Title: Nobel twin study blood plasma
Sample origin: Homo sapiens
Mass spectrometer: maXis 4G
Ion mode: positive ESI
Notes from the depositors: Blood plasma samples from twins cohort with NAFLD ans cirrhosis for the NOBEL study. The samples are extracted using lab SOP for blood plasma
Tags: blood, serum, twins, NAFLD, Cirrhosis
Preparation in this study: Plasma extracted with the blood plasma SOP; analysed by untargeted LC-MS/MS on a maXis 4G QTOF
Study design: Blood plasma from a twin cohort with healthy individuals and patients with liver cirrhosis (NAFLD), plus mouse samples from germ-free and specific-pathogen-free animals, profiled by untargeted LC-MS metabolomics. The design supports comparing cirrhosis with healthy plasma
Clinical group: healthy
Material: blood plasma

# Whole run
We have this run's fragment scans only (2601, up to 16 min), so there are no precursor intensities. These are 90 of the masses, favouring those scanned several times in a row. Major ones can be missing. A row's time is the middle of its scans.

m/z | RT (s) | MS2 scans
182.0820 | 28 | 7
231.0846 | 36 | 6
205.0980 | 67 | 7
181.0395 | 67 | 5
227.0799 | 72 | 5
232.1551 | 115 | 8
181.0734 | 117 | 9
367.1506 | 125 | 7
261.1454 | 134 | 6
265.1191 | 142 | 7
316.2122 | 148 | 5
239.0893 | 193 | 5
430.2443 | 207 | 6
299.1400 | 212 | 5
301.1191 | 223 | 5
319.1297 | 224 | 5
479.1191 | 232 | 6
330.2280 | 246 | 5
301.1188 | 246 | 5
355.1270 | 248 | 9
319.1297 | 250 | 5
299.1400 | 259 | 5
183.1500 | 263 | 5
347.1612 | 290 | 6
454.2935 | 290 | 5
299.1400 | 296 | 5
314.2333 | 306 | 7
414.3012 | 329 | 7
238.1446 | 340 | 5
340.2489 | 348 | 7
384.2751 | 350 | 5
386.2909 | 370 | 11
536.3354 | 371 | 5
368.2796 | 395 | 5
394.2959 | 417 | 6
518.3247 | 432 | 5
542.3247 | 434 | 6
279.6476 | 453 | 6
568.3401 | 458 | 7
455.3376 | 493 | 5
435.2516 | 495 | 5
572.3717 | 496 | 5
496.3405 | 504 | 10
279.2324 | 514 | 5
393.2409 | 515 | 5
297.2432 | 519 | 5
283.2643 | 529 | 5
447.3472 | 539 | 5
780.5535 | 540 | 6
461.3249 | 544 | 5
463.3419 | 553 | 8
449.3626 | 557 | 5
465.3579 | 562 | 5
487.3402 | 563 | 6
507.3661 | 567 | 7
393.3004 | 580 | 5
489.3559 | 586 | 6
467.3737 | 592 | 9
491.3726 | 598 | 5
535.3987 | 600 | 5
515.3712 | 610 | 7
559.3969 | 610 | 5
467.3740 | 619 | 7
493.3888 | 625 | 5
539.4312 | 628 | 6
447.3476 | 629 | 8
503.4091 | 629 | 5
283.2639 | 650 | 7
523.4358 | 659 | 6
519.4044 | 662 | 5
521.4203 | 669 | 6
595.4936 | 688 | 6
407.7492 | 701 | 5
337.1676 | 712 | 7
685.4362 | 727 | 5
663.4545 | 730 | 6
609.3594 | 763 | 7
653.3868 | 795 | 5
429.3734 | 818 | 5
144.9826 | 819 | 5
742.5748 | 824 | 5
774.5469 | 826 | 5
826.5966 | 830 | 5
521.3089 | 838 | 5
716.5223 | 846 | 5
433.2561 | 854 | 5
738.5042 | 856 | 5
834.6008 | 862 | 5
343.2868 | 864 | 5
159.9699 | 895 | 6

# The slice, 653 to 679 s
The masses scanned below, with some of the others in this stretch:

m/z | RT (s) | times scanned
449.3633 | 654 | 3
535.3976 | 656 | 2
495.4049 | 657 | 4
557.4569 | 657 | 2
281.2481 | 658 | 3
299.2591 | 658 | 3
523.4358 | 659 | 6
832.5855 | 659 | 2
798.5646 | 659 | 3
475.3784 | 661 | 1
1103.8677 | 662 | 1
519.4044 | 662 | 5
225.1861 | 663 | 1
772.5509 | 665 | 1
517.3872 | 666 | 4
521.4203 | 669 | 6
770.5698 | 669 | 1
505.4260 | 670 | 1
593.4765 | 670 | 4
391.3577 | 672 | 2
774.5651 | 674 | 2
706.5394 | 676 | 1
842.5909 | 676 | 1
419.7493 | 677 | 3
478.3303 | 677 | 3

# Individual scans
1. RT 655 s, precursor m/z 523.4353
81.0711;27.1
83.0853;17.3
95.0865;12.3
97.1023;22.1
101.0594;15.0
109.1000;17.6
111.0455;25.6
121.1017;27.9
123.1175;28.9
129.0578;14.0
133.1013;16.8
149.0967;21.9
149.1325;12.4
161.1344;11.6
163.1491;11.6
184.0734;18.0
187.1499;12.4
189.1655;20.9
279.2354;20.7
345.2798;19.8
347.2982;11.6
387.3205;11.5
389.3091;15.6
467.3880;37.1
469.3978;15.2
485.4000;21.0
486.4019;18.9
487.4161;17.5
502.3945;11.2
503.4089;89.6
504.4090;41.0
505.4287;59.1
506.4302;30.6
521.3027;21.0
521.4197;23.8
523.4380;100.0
Tentative composition C32H59O5+.

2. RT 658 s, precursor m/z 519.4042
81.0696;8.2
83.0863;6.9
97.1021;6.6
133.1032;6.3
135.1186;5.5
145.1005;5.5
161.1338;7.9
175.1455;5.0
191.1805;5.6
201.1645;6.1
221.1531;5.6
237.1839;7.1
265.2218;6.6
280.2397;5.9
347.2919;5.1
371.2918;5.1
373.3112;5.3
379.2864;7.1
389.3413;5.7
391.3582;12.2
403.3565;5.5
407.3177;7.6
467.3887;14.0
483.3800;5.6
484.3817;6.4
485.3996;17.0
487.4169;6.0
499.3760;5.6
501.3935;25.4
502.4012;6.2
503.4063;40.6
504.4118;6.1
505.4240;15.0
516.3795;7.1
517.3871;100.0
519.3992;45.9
Tentative composition C32H55O5+. A better scan would help confirm this.

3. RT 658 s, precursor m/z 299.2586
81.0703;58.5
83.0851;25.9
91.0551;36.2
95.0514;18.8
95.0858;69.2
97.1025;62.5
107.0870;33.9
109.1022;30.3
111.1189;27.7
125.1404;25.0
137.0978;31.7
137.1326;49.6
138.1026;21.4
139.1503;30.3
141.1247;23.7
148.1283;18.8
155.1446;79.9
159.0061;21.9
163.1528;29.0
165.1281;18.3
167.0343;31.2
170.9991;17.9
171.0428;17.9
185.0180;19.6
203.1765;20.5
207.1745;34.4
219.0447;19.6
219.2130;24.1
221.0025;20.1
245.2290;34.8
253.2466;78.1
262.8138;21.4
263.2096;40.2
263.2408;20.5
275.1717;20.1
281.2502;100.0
By mass alone: 155.1446 C10H19O+, 137.1326 C10H17+, 109.1022 C8H13+, 97.1025 C7H13+, 95.0858 C7H11+, 91.0551 C7H7+, 83.0851 C6H11+, 81.0703 C6H9+.

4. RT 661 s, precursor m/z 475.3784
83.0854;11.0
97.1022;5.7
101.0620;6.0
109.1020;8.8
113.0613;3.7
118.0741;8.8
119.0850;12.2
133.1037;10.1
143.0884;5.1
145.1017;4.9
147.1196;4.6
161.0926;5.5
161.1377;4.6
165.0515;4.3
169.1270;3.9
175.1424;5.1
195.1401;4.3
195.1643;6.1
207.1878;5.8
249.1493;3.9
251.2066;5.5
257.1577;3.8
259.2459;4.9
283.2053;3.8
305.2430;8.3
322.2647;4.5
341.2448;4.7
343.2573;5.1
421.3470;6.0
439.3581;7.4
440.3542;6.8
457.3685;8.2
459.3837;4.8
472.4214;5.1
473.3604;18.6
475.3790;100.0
Tentative composition C30H51O4+.

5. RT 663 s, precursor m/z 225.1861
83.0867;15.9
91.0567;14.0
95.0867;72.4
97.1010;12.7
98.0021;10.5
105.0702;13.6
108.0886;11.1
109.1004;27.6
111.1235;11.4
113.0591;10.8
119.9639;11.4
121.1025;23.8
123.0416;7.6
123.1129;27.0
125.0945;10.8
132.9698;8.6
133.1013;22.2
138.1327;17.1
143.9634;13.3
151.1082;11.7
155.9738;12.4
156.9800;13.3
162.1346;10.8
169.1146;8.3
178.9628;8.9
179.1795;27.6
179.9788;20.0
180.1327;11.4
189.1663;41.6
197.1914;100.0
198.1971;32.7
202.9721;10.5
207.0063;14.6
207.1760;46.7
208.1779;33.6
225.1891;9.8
Ion formula C14H25O2+; adduct and structure open.

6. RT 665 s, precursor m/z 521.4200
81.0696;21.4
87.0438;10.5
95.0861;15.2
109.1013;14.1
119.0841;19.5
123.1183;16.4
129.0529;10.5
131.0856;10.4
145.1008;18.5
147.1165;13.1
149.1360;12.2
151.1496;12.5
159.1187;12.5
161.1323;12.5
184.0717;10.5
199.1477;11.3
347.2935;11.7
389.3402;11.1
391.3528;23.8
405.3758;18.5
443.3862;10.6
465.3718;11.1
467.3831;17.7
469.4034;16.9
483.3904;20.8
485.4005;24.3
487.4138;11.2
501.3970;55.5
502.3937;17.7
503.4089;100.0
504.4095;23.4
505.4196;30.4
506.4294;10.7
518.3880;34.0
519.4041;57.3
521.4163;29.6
Tentative composition C32H57O5+. A better scan would help confirm this.

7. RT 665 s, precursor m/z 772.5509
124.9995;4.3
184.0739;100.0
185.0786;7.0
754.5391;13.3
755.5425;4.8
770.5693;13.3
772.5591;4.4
A weak lead: PC 34:3;O, C42H78NO9P, [M+H]+. A better scan would help confirm this.
Peak assignments: 772.5591 C42H79NO9P+ (precursor); 754.5391 C42H77NO8P+ (loss of H2O); 184.0739 C5H15NO4P+; 124.9995 C2H6O4P+

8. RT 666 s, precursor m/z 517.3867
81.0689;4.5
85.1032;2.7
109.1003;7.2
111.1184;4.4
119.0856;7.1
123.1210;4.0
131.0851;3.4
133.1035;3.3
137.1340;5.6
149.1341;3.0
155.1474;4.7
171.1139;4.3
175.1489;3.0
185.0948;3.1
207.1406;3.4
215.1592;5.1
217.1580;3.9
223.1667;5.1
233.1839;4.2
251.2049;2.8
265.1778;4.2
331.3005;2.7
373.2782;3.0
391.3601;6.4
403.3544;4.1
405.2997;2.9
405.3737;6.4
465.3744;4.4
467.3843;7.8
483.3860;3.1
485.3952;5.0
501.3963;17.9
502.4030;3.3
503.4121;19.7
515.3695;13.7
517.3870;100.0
Tentative composition C30H54NaO5+. Another ion of the same compound would help confirm this.

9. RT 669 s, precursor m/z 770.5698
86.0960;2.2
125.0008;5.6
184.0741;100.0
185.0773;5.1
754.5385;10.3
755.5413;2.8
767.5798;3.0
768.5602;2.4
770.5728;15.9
Ion formula C43H81NO8P+; adduct and structure open. Class: Glycerophospholipids.
Peak assignments: 770.5728 C43H81NO8P+ (precursor); 754.5385 C42H77NO8P+ (loss of CH4); 184.0741 C5H15NO4P+; 125.0008 C2H6O4P+

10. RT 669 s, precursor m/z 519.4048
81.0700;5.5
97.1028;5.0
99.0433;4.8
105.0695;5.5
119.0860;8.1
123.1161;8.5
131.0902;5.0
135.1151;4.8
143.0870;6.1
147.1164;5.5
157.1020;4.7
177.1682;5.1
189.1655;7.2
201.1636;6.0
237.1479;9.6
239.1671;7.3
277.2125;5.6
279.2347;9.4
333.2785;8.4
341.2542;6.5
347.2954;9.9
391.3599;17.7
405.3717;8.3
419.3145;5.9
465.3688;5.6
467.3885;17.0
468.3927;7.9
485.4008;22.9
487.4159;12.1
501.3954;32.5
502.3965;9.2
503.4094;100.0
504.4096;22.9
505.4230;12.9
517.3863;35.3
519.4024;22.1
Tentative composition C32H55O5+.

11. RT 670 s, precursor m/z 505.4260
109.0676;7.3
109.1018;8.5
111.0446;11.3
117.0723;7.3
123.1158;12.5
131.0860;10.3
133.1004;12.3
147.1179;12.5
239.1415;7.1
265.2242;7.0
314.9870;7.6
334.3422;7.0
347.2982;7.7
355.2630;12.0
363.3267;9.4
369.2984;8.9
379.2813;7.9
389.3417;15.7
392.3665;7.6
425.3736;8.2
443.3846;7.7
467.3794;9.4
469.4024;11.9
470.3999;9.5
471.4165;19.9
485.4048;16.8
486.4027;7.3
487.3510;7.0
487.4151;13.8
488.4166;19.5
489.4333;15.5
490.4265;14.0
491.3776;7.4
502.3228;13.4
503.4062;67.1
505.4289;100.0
Tentative composition C32H57O4+. A better scan would help confirm this.

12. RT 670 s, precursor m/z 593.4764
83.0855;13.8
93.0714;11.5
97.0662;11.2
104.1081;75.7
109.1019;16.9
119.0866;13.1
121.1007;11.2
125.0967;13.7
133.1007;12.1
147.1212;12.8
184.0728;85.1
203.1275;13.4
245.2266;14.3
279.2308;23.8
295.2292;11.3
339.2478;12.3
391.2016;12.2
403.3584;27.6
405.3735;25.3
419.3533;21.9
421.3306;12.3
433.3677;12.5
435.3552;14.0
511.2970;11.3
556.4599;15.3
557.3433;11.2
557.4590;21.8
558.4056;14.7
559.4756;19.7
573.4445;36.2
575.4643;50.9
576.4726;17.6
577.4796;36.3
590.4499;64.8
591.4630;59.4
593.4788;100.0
Mass differences fit 2 H2O to 557.4590. By mass alone: 119.0866 C9H11+, 109.1019 C8H13+, 104.1081 C5H14NO+, 97.0662 C6H9O+, 83.0855 C6H11+.

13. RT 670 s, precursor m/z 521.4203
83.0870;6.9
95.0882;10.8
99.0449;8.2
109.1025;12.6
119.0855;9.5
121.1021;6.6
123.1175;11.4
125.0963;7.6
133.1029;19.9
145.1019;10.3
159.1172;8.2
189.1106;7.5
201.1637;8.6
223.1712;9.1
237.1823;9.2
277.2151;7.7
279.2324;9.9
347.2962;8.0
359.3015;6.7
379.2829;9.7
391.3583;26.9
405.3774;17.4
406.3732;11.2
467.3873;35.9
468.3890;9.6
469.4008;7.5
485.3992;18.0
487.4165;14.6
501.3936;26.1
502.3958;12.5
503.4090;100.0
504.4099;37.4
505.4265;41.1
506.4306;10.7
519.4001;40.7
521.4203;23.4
Tentative composition C32H57O5+.

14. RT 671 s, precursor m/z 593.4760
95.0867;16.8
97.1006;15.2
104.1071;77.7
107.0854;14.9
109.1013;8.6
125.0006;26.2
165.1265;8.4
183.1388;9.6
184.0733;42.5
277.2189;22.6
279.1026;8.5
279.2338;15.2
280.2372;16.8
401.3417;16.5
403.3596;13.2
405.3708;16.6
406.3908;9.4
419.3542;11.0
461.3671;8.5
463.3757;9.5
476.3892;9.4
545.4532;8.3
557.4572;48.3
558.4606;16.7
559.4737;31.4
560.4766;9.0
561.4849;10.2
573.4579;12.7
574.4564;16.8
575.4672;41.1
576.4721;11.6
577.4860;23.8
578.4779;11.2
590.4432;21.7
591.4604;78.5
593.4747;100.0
Mass differences fit H2O to 575.4672, 2 H2O to 557.4572. By mass alone: 109.1013 C8H13+, 107.0854 C8H11+, 104.1071 C5H14NO+, 97.1006 C7H13+, 95.0867 C7H11+.

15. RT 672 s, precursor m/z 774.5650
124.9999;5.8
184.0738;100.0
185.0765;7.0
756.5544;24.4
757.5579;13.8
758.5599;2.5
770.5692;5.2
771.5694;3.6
Likely formula C42H80NO9P ([M+H]+, ion C42H81NO9P+). Class: Glycerophospholipids.
Peak assignments: 756.5544 C42H79NO8P+ (loss of H2O); 184.0738 C5H15NO4P+; 124.9999 C2H6O4P+

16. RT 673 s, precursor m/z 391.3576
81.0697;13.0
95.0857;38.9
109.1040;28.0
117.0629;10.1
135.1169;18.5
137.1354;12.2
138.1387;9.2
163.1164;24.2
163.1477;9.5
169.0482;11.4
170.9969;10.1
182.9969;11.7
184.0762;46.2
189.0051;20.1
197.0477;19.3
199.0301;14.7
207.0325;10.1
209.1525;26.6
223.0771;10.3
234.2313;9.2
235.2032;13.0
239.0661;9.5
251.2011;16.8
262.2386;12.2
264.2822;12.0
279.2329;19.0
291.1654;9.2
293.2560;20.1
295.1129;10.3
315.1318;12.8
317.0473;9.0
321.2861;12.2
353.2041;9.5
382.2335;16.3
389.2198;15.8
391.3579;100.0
By mass alone: 135.1169 C10H15+, 95.0857 C7H11+, 81.0697 C6H9+.

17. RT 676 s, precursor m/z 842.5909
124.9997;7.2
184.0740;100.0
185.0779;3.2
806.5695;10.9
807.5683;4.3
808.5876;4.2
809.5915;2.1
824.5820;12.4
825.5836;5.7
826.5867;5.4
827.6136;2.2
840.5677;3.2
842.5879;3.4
Likely the lipid PC 38:4;O2 (C46H84NO10P, [M+H]+).
Peak assignments: 842.5879 C46H85NO10P+ (precursor); 824.5820 C46H83NO9P+ (loss of H2O); 806.5695 C46H81NO8P+ (loss of 2 H2O); 184.0740 C5H15NO4P+; 124.9997 C2H6O4P+

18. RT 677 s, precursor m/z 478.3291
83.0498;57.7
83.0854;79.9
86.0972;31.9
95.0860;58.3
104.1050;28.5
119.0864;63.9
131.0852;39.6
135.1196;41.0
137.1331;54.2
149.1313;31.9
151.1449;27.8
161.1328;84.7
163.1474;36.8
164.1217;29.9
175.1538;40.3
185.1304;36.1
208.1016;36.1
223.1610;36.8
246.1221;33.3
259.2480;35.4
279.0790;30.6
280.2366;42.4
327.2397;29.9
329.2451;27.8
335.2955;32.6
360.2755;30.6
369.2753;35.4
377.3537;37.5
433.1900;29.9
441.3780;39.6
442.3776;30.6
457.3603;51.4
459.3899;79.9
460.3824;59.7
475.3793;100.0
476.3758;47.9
Tentative composition C24H49NO6P+. A better scan would help confirm this.

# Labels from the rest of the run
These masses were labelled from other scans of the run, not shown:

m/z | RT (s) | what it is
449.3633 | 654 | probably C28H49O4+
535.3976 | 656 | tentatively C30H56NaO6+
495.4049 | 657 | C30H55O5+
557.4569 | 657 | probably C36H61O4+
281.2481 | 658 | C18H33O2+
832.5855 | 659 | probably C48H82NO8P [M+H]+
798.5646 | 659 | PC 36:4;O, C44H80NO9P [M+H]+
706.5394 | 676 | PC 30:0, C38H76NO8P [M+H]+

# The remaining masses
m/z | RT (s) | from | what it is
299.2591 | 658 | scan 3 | not assigned
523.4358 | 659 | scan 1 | tentatively C32H59O5+
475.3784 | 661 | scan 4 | tentatively C30H51O4+
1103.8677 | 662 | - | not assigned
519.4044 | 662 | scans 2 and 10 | tentatively C32H55O5+
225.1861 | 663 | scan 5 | probably C14H25O2+
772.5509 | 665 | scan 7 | tentatively PC 34:3;O, C42H78NO9P [M+H]+
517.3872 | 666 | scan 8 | tentatively C30H54NaO5+
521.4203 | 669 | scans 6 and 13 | tentatively C32H57O5+
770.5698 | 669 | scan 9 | C43H81NO8P+
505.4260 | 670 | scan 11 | tentatively C32H57O4+
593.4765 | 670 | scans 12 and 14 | not assigned
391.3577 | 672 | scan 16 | not assigned
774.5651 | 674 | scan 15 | probably C42H80NO9P [M+H]+
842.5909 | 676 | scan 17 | likely PC 38:4;O2, C46H84NO10P [M+H]+
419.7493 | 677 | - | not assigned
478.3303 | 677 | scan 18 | tentatively C24H49NO6P+